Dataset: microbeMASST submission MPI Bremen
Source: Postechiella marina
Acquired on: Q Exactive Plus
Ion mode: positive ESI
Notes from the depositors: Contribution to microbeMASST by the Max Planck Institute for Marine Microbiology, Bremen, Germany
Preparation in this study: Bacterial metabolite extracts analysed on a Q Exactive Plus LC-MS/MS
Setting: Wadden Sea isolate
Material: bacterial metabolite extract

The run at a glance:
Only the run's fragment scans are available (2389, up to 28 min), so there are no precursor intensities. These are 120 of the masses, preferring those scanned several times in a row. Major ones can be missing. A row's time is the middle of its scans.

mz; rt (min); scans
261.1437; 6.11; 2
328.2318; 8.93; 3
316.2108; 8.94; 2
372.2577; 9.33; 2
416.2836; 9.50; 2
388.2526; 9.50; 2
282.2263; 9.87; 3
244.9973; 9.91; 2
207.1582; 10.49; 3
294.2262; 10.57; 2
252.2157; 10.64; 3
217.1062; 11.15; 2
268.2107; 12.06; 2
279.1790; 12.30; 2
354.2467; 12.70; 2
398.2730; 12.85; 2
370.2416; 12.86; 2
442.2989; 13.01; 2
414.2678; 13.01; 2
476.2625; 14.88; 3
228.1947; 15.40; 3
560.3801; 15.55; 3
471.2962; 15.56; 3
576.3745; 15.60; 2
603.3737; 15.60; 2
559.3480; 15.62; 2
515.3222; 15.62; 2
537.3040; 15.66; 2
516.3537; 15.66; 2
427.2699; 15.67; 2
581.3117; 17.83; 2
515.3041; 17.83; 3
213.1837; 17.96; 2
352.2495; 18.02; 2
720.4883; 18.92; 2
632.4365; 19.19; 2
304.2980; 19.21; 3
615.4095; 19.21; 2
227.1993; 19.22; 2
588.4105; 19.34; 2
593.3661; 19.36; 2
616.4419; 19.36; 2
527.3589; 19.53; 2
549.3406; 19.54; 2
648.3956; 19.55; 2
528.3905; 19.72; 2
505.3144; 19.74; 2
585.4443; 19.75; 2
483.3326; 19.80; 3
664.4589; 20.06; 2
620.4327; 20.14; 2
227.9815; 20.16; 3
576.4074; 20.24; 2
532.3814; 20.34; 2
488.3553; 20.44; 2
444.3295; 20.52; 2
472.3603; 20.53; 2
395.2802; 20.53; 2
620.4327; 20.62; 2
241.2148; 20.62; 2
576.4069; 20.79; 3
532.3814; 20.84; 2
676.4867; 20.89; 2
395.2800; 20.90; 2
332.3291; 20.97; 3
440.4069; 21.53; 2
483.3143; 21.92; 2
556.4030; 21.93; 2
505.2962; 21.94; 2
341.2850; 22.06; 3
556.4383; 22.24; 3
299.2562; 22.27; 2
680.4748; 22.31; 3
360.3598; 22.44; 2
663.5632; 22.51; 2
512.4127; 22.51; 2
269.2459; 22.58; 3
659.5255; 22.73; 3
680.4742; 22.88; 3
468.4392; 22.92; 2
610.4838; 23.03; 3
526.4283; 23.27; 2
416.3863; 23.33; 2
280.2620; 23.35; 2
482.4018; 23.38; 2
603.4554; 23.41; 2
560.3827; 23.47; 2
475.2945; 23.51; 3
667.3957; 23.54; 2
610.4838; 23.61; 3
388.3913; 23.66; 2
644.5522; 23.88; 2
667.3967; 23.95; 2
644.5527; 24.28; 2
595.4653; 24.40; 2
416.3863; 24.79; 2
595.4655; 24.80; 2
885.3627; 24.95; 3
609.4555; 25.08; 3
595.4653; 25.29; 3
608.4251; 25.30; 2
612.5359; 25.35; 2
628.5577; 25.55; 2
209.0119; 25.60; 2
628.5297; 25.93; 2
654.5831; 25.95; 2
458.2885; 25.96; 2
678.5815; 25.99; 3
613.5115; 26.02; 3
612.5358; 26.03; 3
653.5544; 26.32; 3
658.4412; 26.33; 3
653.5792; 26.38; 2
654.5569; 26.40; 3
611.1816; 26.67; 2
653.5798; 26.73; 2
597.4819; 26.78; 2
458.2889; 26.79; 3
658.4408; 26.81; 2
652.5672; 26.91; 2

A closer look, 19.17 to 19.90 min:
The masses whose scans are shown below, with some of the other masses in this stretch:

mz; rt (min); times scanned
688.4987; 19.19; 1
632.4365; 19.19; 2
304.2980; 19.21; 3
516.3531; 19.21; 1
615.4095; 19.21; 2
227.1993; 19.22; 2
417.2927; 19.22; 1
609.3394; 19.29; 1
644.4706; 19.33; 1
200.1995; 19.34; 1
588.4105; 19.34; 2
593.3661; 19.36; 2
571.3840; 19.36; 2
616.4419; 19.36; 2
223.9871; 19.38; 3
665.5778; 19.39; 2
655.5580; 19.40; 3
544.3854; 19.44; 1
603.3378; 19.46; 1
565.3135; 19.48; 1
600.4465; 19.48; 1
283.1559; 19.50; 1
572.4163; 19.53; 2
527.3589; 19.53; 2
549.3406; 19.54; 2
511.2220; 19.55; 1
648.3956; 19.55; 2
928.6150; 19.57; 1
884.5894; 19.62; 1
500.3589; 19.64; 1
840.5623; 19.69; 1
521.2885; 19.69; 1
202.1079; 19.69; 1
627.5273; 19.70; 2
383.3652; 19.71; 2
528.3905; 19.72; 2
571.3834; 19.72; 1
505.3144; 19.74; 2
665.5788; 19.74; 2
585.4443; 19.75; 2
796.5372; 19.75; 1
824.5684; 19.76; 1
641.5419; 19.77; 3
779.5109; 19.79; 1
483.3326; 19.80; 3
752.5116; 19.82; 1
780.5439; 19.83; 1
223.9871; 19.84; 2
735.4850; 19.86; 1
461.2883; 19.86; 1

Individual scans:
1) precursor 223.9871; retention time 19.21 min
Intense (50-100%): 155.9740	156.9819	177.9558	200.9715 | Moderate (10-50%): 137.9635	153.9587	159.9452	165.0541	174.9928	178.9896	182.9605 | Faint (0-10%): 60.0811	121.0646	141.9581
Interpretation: Likely inorganic or metal-containing ion. Confidence 0.80.

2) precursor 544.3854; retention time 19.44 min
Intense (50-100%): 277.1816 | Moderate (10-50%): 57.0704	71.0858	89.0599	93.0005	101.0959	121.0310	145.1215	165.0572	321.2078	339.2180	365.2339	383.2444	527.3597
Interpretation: C26H58NO8S+; most likely C26H54O8S as [M+NH4]+. No structure assigned. Confidence 0.81.
Candidates for C26H54O8S [M+NH4]+, with the chance of each: CCCCCCCCCCCCS(=O)(=O)OCCOCCOCCOCCOCCOCCCC (in silico) 8%; CCCCCCCCCCS(=O)(=O)CCOCCOCCOCCOCCOCCOCCCC (in silico) 7%; other 85%
Peak assignments: 57.0704 C4H9+; 71.0858 C5H11+; 89.0599 C4H9O2+; 93.0005 C2H5O2S+; 101.0959 C6H13O+; 121.0310 C4H9O2S+; 145.1215 C8H17O2+; 165.0572 C6H13O3S+; 277.1816 C14H29O3S+; 339.2180 C16H35O5S+; 383.2444 C18H39O6S+; 527.3597 C26H55O8S+ (NH3 lost)

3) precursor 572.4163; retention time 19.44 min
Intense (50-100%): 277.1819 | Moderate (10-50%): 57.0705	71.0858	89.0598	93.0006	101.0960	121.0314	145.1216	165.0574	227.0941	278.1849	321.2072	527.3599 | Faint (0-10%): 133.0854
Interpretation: Neutral losses: C2H7N to 527.3599. Low-mass fragments fit 89.0598 C4H9O2+, 71.0858 C5H11+, 57.0705 C4H9+. Commonly read as 89.0598 (polyethylene glycol unit), though other structures fit.

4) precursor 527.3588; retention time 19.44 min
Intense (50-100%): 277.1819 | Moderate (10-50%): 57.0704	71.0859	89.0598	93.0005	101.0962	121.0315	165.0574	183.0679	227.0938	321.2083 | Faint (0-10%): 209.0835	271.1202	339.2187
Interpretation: Ion formula probably C26H55O8S+. Another ion of the same compound would help confirm this. Confidence 0.89.
Peak assignments: 57.0704 C4H9+; 71.0859 C5H11+; 89.0598 C4H9O2+; 93.0005 C2H5O2S+; 101.0962 C6H13O+; 121.0315 C4H9O2S+; 165.0574 C6H13O3S+; 183.0679 C6H15O4S+; 209.0835 C8H17O4S+; 227.0938 C8H19O5S+; 271.1202 C10H23O6S+; 277.1819 C14H29O3S+; 321.2083 C16H33O4S+; 339.2187 C16H35O5S+

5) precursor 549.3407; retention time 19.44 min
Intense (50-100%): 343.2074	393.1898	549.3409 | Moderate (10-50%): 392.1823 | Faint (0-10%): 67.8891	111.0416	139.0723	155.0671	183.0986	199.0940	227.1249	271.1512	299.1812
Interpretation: C26H54NaO8S+; most likely C26H54O8S as [M+Na]+. No structure assigned. Another ion of the same compound would help confirm this. Confidence 0.75.
Peak assignments: 111.0416 C4H8NaO2+; 183.0986 C8H16NaO3+; 343.2074 C16H32NaO6+; 393.1898 C16H34NaO7S+; 549.3409 C26H54NaO8S+ (precursor)

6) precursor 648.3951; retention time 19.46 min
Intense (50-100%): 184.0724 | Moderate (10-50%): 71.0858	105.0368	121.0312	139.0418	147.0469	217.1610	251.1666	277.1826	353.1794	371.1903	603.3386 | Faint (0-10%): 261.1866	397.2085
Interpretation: Neutral losses: C2H7N to 603.3386. Low-mass fragments fit 71.0858 C5H11+.

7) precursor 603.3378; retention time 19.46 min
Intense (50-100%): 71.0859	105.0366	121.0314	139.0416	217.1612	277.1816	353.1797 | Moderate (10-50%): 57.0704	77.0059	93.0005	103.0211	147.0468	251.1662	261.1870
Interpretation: Low-mass fragments fit 71.0859 C5H11+, 57.0704 C4H9+.

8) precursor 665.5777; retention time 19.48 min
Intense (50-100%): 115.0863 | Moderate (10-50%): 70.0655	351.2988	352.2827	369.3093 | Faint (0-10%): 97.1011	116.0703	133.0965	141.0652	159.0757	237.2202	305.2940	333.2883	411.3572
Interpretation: C40H77N2O5+; most likely C40H76N2O5 as [M+H]+. No structure assigned. Confidence 0.98. Class: Carboxylic acids and derivatives.
Candidates for C40H76N2O5 [M+H]+, with the chance of each: CCCCCCCCCCCCCC(CC(=O)NC(CCCN)C(=O)O)OC(=O)CCCCCCCCCC1CC1CCCCCC 47%; CCCCCCCCCC=CCCCCCCCC(=O)OC(CCCCCCCC)CCCCCCC(=O)NC(CCCN)C(=O)O 12%; CCCCCCC=CCCCCCCCC(=O)OC(CCCCCCCCCC)CCCCCCCC(=O)NC(CCCN)C(=O)O 3%; other 38%
Peak assignments: 70.0655 C4H8N+; 115.0863 C5H11N2O+; 116.0703 C5H10NO2+; 133.0965 C5H13N2O2+; 237.2202 C16H29O+; 333.2883 C21H37N2O+; 351.2988 C21H39N2O2+; 352.2827 C21H38NO3+; 369.3093 C21H41N2O3+; 411.3572 C24H47N2O3+

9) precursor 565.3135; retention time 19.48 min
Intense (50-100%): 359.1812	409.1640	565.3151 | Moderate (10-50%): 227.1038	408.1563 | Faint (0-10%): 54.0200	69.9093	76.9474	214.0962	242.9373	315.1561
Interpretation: Elutes with scan 2, and the two masses fit one molecule, C26H54O8S, as [M+NH4]+ there and [M+K]+ here. That would make the ion C26H54KO8S+.
Peak assignments: 227.1038 C10H20KO3+; 315.1561 C14H28KO5+; 359.1812 C16H32KO6+; 409.1640 C16H34KO7S+; 565.3151 C26H54KO8S+ (precursor)

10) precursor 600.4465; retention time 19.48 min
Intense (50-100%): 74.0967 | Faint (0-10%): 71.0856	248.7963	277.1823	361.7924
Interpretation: Low-mass fragments fit 74.0967 C4H12N+, 71.0856 C5H11+. Candidate ion formulas, none certain: C33H62NO8+ 0.09.

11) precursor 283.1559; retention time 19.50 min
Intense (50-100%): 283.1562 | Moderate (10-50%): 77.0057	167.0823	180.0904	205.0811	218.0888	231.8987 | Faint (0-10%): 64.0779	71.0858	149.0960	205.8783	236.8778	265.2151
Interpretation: Low-mass fragments fit 149.0960 C10H13O+, 71.0858 C5H11+.

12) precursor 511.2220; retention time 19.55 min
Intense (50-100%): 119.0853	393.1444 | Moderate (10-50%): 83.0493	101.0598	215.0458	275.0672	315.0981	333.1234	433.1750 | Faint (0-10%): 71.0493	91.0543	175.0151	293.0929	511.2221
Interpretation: Ion formula probably C29H36O6P+. Confidence 0.78.
Candidates for C29H35O6P [M+H]+, with the chance of each: CC(C)(c1ccccc1)c1ccc(OP2(=O)OCC(CO)(CO)CO2)c(C(C)(C)c2ccccc2)c1 (in silico) 10%; other 90%
Peak assignments: 71.0493 C4H7O+; 83.0493 C5H7O+; 91.0543 C7H7+; 101.0598 C5H9O2+; 119.0853 C9H11+; 175.0151 C6H8O4P+; 215.0458 C9H12O4P+; 275.0672 C11H16O6P+; 293.0929 C15H18O4P+; 315.0981 C14H20O6P+; 333.1234 C18H22O4P+; 393.1444 C20H26O6P+; 433.1750 C23H30O6P+ (C6H6 lost); 511.2221 C29H36O6P+ (precursor)

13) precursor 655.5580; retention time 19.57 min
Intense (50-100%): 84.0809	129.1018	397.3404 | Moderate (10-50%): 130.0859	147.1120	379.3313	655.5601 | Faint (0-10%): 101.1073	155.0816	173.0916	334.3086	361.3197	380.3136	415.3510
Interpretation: C38H75N2O6+; most likely C38H74N2O6 as [M+H]+. No structure assigned. Confidence 0.97. Class: Carboxylic acids and derivatives.
Candidates for C38H74N2O6 [M+H]+, with the chance of each: CC(C)CCCCCCCCCCCC(CC(=O)NC(CCCCN)C(=O)O)OC(=O)CC(O)CCCCCCCCCC(C)C (in silico) 12%; CC(C)CCCCCCCCCCCC(O)CC(=O)NC(CCCCN)C(=O)OC(CCCCCCCCCC(C)C)CC(=O)O (in silico) 4%; other 84%
Peak assignments: 84.0809 C5H10N+; 129.1018 C6H13N2O+; 130.0859 C6H12NO2+; 147.1120 C6H15N2O2+; 173.0916 C7H13N2O3+; 334.3086 C22H40NO+; 379.3313 C23H43N2O2+; 380.3136 C23H42NO3+; 397.3404 C23H45N2O3+; 415.3510 C23H47N2O4+; 655.5601 C38H75N2O6+ (precursor)

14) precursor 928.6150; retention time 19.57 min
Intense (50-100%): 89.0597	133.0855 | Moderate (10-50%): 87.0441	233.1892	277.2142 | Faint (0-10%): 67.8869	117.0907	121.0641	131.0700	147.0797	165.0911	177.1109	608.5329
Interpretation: Tentatively CC(C)(C)CC(C)(C)c1ccc(OCCOCCOCCOCCOCCOCCOCCOCCOCCOCCOCCOCCOCCOCCOCCOCCO)cc1 or a related isomer (C46H86O17, [M+NH4]+). Confidence 0.50.
Candidates for C46H86O17 [M+NH4]+, with the chance of each: CC(C)(C)CC(C)(C)c1ccc(OCCOCCOCCOCCOCCOCCOCCOCCOCCOCCOCCOCCOCCOCCOCCOCCO)cc1 32%; CCCCCCCCc1ccc(OCCOCCOCCOCCOCCOCCOCCOCCOCCOCCOCCOCCOCCOCCOCCOCCO)cc1 14%; other 54%
Peak assignments: 87.0441 C4H7O2+; 89.0597 C4H9O2+; 117.0907 C6H13O2+; 121.0641 C8H9O+; 131.0700 C6H11O3+; 133.0855 C6H13O3+; 147.0797 C10H11O+; 165.0911 C10H13O2+; 177.1109 C8H17O4+; 233.1892 C16H25O+; 277.2142 C18H29O2+

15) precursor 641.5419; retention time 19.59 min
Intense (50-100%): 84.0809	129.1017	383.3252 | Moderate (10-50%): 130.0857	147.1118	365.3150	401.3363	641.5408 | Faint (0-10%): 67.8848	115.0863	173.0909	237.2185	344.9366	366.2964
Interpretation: C37H73N2O6+; most likely C37H72N2O6 as [M+H]+. No structure assigned. Confidence 0.96. Class: Carboxylic acids and derivatives.
Peak assignments: 84.0809 C5H10N+; 115.0863 C5H11N2O+; 129.1017 C6H13N2O+; 130.0857 C6H12NO2+; 147.1118 C6H15N2O2+; 173.0909 C7H13N2O3+; 365.3150 C22H41N2O2+; 383.3252 C22H43N2O3+; 401.3363 C22H45N2O4+; 641.5408 C37H73N2O6+ (precursor)

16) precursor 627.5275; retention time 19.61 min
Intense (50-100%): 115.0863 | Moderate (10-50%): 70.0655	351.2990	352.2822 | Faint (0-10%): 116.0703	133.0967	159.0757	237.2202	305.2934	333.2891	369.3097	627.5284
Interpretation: C36H71N2O6+; most likely C36H70N2O6 as [M+H]+. No structure assigned. Confidence 0.92.
Peak assignments: 70.0655 C4H8N+; 115.0863 C5H11N2O+; 116.0703 C5H10NO2+; 133.0967 C5H13N2O2+; 159.0757 C6H11N2O3+; 333.2891 C21H37N2O+; 351.2990 C21H39N2O2+; 352.2822 C21H38NO3+; 369.3097 C21H41N2O3+; 627.5284 C36H71N2O6+ (precursor)

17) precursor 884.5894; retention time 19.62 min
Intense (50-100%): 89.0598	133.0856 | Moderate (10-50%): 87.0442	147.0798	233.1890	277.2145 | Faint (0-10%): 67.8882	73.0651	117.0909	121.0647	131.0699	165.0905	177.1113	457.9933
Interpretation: [M+NH4]+ of C44H82O16; best candidate, uncertain: CC(C)(C)CC(C)(C)c1ccc(OCCOCCOCCOCCOCCOCCOCCOCCOCCOCCOCCOCCOCCOCCOCCO)cc1. Confidence 0.55.
Candidates for C44H82O16 [M+NH4]+, with the chance of each: CC(C)(C)CC(C)(C)c1ccc(OCCOCCOCCOCCOCCOCCOCCOCCOCCOCCOCCOCCOCCOCCOCCO)cc1 55%; other 45%
Peak assignments: 87.0442 C4H7O2+; 89.0598 C4H9O2+; 121.0647 C8H9O+; 131.0699 C6H11O3+; 133.0856 C6H13O3+; 147.0798 C10H11O+; 165.0905 C10H13O2+; 177.1113 C8H17O4+; 233.1890 C16H25O+; 277.2145 C18H29O2+

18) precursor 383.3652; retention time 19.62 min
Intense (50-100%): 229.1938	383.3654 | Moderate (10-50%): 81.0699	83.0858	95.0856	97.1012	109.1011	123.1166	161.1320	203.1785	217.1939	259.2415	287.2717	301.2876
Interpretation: Ion formula C28H47+; adduct and structure open. Confidence 0.97.
Peak assignments: 81.0699 C6H9+; 83.0858 C6H11+; 95.0856 C7H11+; 97.1012 C7H13+; 109.1011 C8H13+; 123.1166 C9H15+; 161.1320 C12H17+; 203.1785 C15H23+; 217.1939 C16H25+; 229.1938 C17H25+; 259.2415 C19H31+; 287.2717 C21H35+ (C7H12 lost); 301.2876 C22H37+ (C6H10 lost); 383.3654 C28H47+ (precursor)

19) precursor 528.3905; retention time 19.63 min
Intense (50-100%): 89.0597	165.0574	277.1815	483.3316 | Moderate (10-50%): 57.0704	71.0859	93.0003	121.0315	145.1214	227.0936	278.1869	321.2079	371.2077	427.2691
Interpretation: Low-mass fragments fit 89.0597 C4H9O2+, 71.0859 C5H11+, 57.0704 C4H9+. Commonly read as 89.0597 (polyethylene glycol unit), though other structures fit.

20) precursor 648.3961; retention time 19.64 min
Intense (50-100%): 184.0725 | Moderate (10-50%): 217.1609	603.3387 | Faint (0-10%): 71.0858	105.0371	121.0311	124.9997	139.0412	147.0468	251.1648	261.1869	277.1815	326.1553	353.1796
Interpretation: Lipid: PC O-28:8 (C36H58NO7P, [M+H]+).
Peak assignments: 184.0725 C5H15NO4P+

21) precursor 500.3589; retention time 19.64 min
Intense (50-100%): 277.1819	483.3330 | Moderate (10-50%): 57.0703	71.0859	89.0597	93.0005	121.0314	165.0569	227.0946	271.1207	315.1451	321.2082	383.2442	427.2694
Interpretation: C24H54NO7S+; most likely C24H50O7S as [M+NH4]+. No structure assigned. Confidence 0.86.
Peak assignments: 57.0703 C4H9+; 71.0859 C5H11+; 93.0005 C2H5O2S+; 121.0314 C4H9O2S+; 227.0946 C8H19O5S+; 271.1207 C10H23O6S+; 315.1451 C12H27O7S+; 383.2442 C18H39O6S+; 427.2694 C20H43O7S+ (C4H11N lost); 483.3330 C24H51O7S+ (NH3 lost)

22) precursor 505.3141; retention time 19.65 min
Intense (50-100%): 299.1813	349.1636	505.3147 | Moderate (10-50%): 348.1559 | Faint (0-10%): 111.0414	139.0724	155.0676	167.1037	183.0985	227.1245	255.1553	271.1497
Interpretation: Ion formula probably C24H50NaO7S+. Confidence 0.57.
Peak assignments: 111.0414 C4H8NaO2+; 155.0676 C6H12NaO3+; 167.1037 C8H16NaO2+; 183.0985 C8H16NaO3+; 255.1553 C12H24NaO4+; 299.1813 C14H28NaO5+; 349.1636 C14H30NaO6S+; 505.3147 C24H50NaO7S+ (precursor)

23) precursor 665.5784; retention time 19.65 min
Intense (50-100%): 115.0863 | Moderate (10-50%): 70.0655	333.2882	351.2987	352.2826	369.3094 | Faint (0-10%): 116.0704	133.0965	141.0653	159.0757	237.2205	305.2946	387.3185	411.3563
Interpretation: C40H77N2O5+; most likely C40H76N2O5 as [M+H]+. No structure assigned. Confidence 0.97. Class: Carboxylic acids and derivatives.
Candidates for C40H76N2O5 [M+H]+, with the chance of each: CCCCCCCCCCCCCC(CC(=O)NC(CCCN)C(=O)O)OC(=O)CCCCCCCCCC1CC1CCCCCC 47%; CCCCCCCCCC=CCCCCCCCC(=O)OC(CCCCCCCC)CCCCCCC(=O)NC(CCCN)C(=O)O 12%; CCCCCCC=CCCCCCCCC(=O)OC(CCCCCCCCCC)CCCCCCCC(=O)NC(CCCN)C(=O)O 3%; other 38%
Peak assignments: 70.0655 C4H8N+; 115.0863 C5H11N2O+; 116.0704 C5H10NO2+; 133.0965 C5H13N2O2+; 237.2205 C16H29O+; 333.2882 C21H37N2O+; 351.2987 C21H39N2O2+; 352.2826 C21H38NO3+; 369.3094 C21H41N2O3+

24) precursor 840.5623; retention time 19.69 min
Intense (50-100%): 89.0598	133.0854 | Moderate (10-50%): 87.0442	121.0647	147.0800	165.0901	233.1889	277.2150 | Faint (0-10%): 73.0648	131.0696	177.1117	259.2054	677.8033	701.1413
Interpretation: C42H82NO15+; most likely C42H78O15 as [M+NH4]+. No structure assigned. Confidence 0.72.
Peak assignments: 87.0442 C4H7O2+; 89.0598 C4H9O2+; 121.0647 C8H9O+; 131.0696 C6H11O3+; 133.0854 C6H13O3+; 147.0800 C10H11O+; 165.0901 C10H13O2+; 177.1117 C8H17O4+; 233.1889 C16H25O+; 277.2150 C18H29O2+

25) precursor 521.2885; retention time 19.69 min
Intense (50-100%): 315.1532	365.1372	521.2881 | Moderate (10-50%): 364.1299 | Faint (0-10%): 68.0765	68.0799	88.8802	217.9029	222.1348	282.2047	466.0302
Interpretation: Elutes with scan 21, and the two masses fit one molecule, C24H50O7S, as [M+NH4]+ there and [M+K]+ here. The ion is then C24H50KO7S+.
Peak assignments: 365.1372 C14H30KO6S+; 521.2881 C24H50KO7S+ (precursor)

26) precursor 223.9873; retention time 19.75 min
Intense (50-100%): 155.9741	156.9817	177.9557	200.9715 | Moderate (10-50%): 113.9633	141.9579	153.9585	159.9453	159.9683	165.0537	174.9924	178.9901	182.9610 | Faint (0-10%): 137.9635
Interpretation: Likely inorganic or metal-containing ion. Confidence 0.80.

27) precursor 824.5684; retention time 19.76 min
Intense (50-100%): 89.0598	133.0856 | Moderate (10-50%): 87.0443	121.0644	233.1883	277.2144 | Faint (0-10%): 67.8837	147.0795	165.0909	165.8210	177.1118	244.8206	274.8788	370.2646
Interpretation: C42H82NO14+; most likely C42H78O14 as [M+NH4]+. No structure assigned. Confidence 0.88.
Peak assignments: 87.0443 C4H7O2+; 89.0598 C4H9O2+; 121.0644 C8H9O+; 133.0856 C6H13O3+; 147.0795 C10H11O+; 165.0909 C10H13O2+; 177.1118 C8H17O4+; 233.1883 C16H25O+; 277.2144 C18H29O2+

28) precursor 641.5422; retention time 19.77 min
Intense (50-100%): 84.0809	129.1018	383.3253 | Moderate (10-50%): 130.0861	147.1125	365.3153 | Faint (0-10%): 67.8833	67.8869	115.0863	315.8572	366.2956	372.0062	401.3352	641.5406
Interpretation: C37H73N2O6+; most likely C37H72N2O6 as [M+H]+. No structure assigned. Confidence 0.95. Class: Carboxylic acids and derivatives.
Peak assignments: 84.0809 C5H10N+; 115.0863 C5H11N2O+; 129.1018 C6H13N2O+; 130.0861 C6H12NO2+; 147.1125 C6H15N2O2+; 365.3153 C22H41N2O2+; 383.3253 C22H43N2O3+; 401.3352 C22H45N2O4+; 641.5406 C37H73N2O6+ (precursor)

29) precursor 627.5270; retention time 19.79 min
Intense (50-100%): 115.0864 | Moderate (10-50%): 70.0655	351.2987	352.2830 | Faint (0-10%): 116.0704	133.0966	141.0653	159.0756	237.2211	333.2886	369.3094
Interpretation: C36H71N2O6+; most likely C36H70N2O6 as [M+H]+. No structure assigned. Confidence 0.92.
Peak assignments: 70.0655 C4H8N+; 115.0864 C5H11N2O+; 116.0704 C5H10NO2+; 159.0756 C6H11N2O3+; 333.2886 C21H37N2O+; 351.2987 C21H39N2O2+; 352.2830 C21H38NO3+; 369.3094 C21H41N2O3+

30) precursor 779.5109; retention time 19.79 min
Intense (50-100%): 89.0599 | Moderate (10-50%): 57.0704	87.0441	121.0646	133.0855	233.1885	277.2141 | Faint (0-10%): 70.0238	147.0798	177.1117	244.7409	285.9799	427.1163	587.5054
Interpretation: [M+H]+ of C40H74O14; best candidate, uncertain: Triton X-100.13, CC(C)(C)CC(C)(C)c1ccc(OCCOCCOCCOCCOCCOCCOCCOCCOCCOCCOCCOCCOCCO)cc1. Confidence 0.53. Class: Benzene and substituted derivatives.
Candidates for C40H74O14 [M+H]+, with the chance of each: Triton X-100.13, CC(C)(C)CC(C)(C)c1ccc(OCCOCCOCCOCCOCCOCCOCCOCCOCCOCCOCCOCCOCCO)cc1 53%; CCCCCCCCc1ccc(OCCOCCOCCOCCOCCOCCOCCOCCOCCOCCOCCOCCOCCO)cc1 5%; other 42%
Peak assignments: 57.0704 C4H9+; 87.0441 C4H7O2+; 89.0599 C4H9O2+; 121.0646 C8H9O+; 133.0855 C6H13O3+; 147.0798 C10H11O+; 177.1117 C8H17O4+; 233.1885 C16H25O+; 277.2141 C18H29O2+; 587.5054 C38H67O4+

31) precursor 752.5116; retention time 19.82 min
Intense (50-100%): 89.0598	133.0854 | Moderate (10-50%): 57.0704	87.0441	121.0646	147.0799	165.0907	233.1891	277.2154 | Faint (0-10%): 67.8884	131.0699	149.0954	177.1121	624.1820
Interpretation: Likely CC(C)(C)CC(C)(C)c1ccc(OCCOCCOCCOCCOCCOCCOCCOCCOCCOCCOCCOCCO)cc1 (C38H70O13, [M+NH4]+). Confidence 0.75. Class: Benzene and substituted derivatives.
Candidates for C38H70O13 [M+NH4]+, with the chance of each: CC(C)(C)CC(C)(C)c1ccc(OCCOCCOCCOCCOCCOCCOCCOCCOCCOCCOCCOCCO)cc1 75%; CCCCCCCCc1ccc(OCCOCCOCCOCCOCCOCCOCCOCCOCCOCCOCCOCCO)cc1 4%; other 21%
Peak assignments: 57.0704 C4H9+ (*C(C)(C)C); 87.0441 C4H7O2+; 89.0598 C4H9O2+ (*CCOCCO); 121.0646 C8H9O+; 131.0699 C6H11O3+; 133.0854 C6H13O3+ (*CCOCCOCCO); 147.0799 C10H11O+; 149.0954 C10H13O+; 165.0907 C10H13O2+; 177.1121 C8H17O4+ (*CCOCCOCCOCCO); 233.1891 C16H25O+ (*CCOc1ccc(C(C)(C)CC(C)(C)C)cc1); 277.2154 C18H29O2+ (*CCOCCOc1ccc(C(C)(C)CC(C)(C)C)cc1)

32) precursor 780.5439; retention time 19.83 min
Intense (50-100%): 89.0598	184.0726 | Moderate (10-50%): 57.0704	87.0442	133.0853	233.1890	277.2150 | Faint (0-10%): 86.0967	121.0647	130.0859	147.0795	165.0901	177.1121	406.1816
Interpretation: Low-mass fragments fit 121.0647 C8H9O+, 89.0598 C4H9O2+, 87.0442 C4H7O2+, 57.0704 C4H9+. Commonly read as 89.0598 (polyethylene glycol unit), though other structures fit.

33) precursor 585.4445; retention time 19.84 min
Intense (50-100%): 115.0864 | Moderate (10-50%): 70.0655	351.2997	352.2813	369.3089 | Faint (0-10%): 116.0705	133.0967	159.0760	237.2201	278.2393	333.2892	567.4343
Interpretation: C32H61N2O7+; most likely C32H60N2O7 as [M+H]+. No structure assigned. Confidence 0.76. Class: Carboxylic acids and derivatives.
Peak assignments: 70.0655 C4H8N+; 115.0864 C5H11N2O+; 116.0705 C5H10NO2+; 333.2892 C21H37N2O+; 351.2997 C21H39N2O2+; 369.3089 C21H41N2O3+

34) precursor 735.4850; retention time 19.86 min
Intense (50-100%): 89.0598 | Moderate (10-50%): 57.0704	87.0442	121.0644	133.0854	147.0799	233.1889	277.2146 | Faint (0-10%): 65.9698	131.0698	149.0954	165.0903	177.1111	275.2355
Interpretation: Comes out with scan 31, and the two masses fit one molecule, C38H70O13, as [M+NH4]+ there and [M+H]+ here. [M+H]+ of C38H70O13; best candidate, uncertain: CC(C)(C)CC(C)(C)c1ccc(OCCOCCOCCOCCOCCOCCOCCOCCOCCOCCOCCOCCO)cc1. Confidence 0.53. Class: Benzene and substituted derivatives.
Candidates for C38H70O13 [M+H]+, with the chance of each: CC(C)(C)CC(C)(C)c1ccc(OCCOCCOCCOCCOCCOCCOCCOCCOCCOCCOCCOCCO)cc1 53%; CCCCCCCCc1ccc(OCCOCCOCCOCCOCCOCCOCCOCCOCCOCCOCCOCCO)cc1 6%; other 41%
Peak assignments: 57.0704 C4H9+; 87.0442 C4H7O2+; 89.0598 C4H9O2+; 121.0644 C8H9O+; 131.0698 C6H11O3+; 133.0854 C6H13O3+; 147.0799 C10H11O+; 165.0903 C10H13O2+; 177.1111 C8H17O4+; 233.1889 C16H25O+; 277.2146 C18H29O2+

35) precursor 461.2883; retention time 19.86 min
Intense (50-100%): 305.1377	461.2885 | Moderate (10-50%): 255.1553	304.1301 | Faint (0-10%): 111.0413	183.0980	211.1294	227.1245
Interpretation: Ion formula probably C22H46NaO6S+. Confidence 0.58.
Peak assignments: 255.1553 C12H24NaO4+; 305.1377 C12H26NaO5S+; 461.2885 C22H46NaO6S+ (precursor)

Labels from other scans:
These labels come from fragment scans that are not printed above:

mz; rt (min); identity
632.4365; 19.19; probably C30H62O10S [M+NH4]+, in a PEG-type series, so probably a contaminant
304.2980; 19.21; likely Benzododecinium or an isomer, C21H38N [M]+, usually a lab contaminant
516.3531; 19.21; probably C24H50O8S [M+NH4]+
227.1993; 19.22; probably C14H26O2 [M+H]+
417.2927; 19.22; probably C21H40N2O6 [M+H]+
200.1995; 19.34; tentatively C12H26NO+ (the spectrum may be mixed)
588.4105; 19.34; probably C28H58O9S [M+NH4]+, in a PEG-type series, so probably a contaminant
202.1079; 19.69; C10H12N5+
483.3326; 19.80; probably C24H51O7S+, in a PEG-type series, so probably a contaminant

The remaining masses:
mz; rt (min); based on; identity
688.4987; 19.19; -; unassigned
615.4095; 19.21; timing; probably [M+H]+ of the molecule that gives 632.4365 (C30H62O10S), in a PEG-type series, so probably a contaminant
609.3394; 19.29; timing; probably [M+K]+ of the molecule that gives 588.4105 (C28H58O9S), in a PEG-type series, so probably a contaminant
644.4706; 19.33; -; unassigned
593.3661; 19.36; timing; probably [M+Na]+ of the molecule that gives 588.4105 (C28H58O9S), in a PEG-type series, so probably a contaminant
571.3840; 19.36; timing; probably [M+H]+ of the molecule that gives 588.4105 (C28H58O9S), in a PEG-type series, so probably a contaminant
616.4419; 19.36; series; probably a PEG-type polymer or detergent, in a series 44.026 Da apart in neutral mass
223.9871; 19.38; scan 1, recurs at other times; probably an inorganic or metal-containing ion (perhaps background, or a peak's tail)
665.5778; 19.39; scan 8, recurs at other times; probably C40H76N2O5 [M+H]+ (perhaps background, or a peak's tail)
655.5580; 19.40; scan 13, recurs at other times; probably C38H74N2O6 [M+H]+ (perhaps background, or a peak's tail)
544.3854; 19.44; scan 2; probably C26H54O8S [M+NH4]+, in a PEG-type series, so probably a contaminant
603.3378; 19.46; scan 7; unassigned
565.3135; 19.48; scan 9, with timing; probably [M+K]+ of the molecule that gives 544.3854 (C26H54O8S), in a PEG-type series, so probably a contaminant
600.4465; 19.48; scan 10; unassigned
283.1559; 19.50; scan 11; unassigned
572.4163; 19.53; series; probably a PEG-type polymer or detergent, in a series 44.026 Da apart in neutral mass
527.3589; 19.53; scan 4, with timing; probably [M+H]+ of the molecule that gives 549.3406 (C26H54O8S), in a PEG-type series, so probably a contaminant
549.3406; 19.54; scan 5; probably C26H54O8S [M+Na]+, in a PEG-type series, so probably a contaminant
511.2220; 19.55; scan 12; tentatively C29H36O6P+
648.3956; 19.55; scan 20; PC O-28:8, C36H58NO7P [M+H]+
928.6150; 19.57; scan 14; tentatively CC(C)(C)CC(C)(C)c1ccc(OCCOCCOCCOCCOCCOCCOCCOCCOCCOCCOCCOCCOCCOCCOCCOCCO)cc1 or an isomer, C46H86O17 [M+NH4]+, usually a lab contaminant
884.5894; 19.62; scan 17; tentatively CC(C)(C)CC(C)(C)c1ccc(OCCOCCOCCOCCOCCOCCOCCOCCOCCOCCOCCOCCOCCOCCOCCO)cc1, C44H82O16 [M+NH4]+, usually a lab contaminant
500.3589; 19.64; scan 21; probably C24H50O7S [M+NH4]+, in a PEG-type series, so probably a contaminant
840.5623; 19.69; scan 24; probably C42H78O15 [M+NH4]+, in a PEG-type series, so probably a contaminant
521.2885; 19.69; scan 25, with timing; probably [M+K]+ of the molecule that gives 500.3589 (C24H50O7S), in a PEG-type series, so probably a contaminant
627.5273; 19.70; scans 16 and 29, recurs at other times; probably C36H70N2O6 [M+H]+ (perhaps background, or a peak's tail)
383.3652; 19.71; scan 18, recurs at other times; C28H47+ (perhaps background, or a peak's tail)
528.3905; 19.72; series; probably a PEG-type polymer or detergent, in a series 44.026 Da apart in neutral mass
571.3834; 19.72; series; probably a PEG-type polymer or detergent, in a series 44.026 Da apart in neutral mass
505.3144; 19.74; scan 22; tentatively C24H50NaO7S+, in a PEG-type series, so probably a contaminant
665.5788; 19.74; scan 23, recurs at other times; probably C40H76N2O5 [M+H]+ (perhaps background, or a peak's tail)
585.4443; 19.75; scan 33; probably C32H60N2O7 [M+H]+
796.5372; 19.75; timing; probably [M+NH4]+ of the molecule that gives 779.5109 (tentatively Triton X-100.13), usually a lab contaminant
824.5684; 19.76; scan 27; probably C42H78O14 [M+NH4]+, in a PEG-type series, so probably a contaminant
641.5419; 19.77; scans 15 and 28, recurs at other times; probably C37H72N2O6 [M+H]+ (perhaps background, or a peak's tail)
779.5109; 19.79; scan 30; tentatively Triton X-100.13, C40H74O14 [M+H]+, usually a lab contaminant
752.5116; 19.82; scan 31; likely CC(C)(C)CC(C)(C)c1ccc(OCCOCCOCCOCCOCCOCCOCCOCCOCCOCCOCCOCCO)cc1, C38H70O13 [M+NH4]+, usually a lab contaminant
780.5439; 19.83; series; probably a PEG-type polymer or detergent, in a series 44.026 Da apart in neutral mass
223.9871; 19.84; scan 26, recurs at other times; probably an inorganic or metal-containing ion (perhaps background, or a peak's tail)
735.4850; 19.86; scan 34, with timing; probably [M+H]+ of the molecule that gives 752.5116 (C38H70O13), usually a lab contaminant
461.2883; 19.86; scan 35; tentatively C22H46NaO6S+, in a PEG-type series, so probably a contaminant

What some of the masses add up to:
- At 19.19 min, 2 masses probably come from one molecule, C30H62O10S, in a PEG-type series, so probably a contaminant: 632.4365 [M+NH4]+ and 615.4095 [M+H]+.
- At 19.34 min, 4 masses probably come from one molecule, C28H58O9S, in a PEG-type series, so probably a contaminant: 588.4105 [M+NH4]+, 571.3840 [M+H]+, 593.3661 [M+Na]+ and 609.3394 [M+K]+.
- At 19.44 min, 2 masses probably come from one molecule, C26H54O8S, in a PEG-type series, so probably a contaminant: 544.3854 [M+NH4]+ and 565.3135 [M+K]+.
- At 19.54 min, 2 masses probably come from one molecule, C26H54O8S, in a PEG-type series, so probably a contaminant: 549.3406 [M+Na]+ and 527.3589 [M+H]+.
- At 19.64 min, 2 masses probably come from one molecule, C24H50O7S, in a PEG-type series, so probably a contaminant: 500.3589 [M+NH4]+ and 521.2885 [M+K]+.
- At 19.79 min, 2 masses probably come from one molecule, tentatively Triton X-100.13 (C40H74O14), usually a lab contaminant: 779.5109 [M+H]+ and 796.5372 [M+NH4]+.
- At 19.82 min, 2 masses probably come from one molecule, likely CC(C)(C)CC(C)(C)c1ccc(OCCOCCOCCOCCOCCOCCOCCOCCOCCOCCOCCOCCO)cc1 (C38H70O13), usually a lab contaminant: 752.5116 [M+NH4]+ and 735.4850 [M+H]+.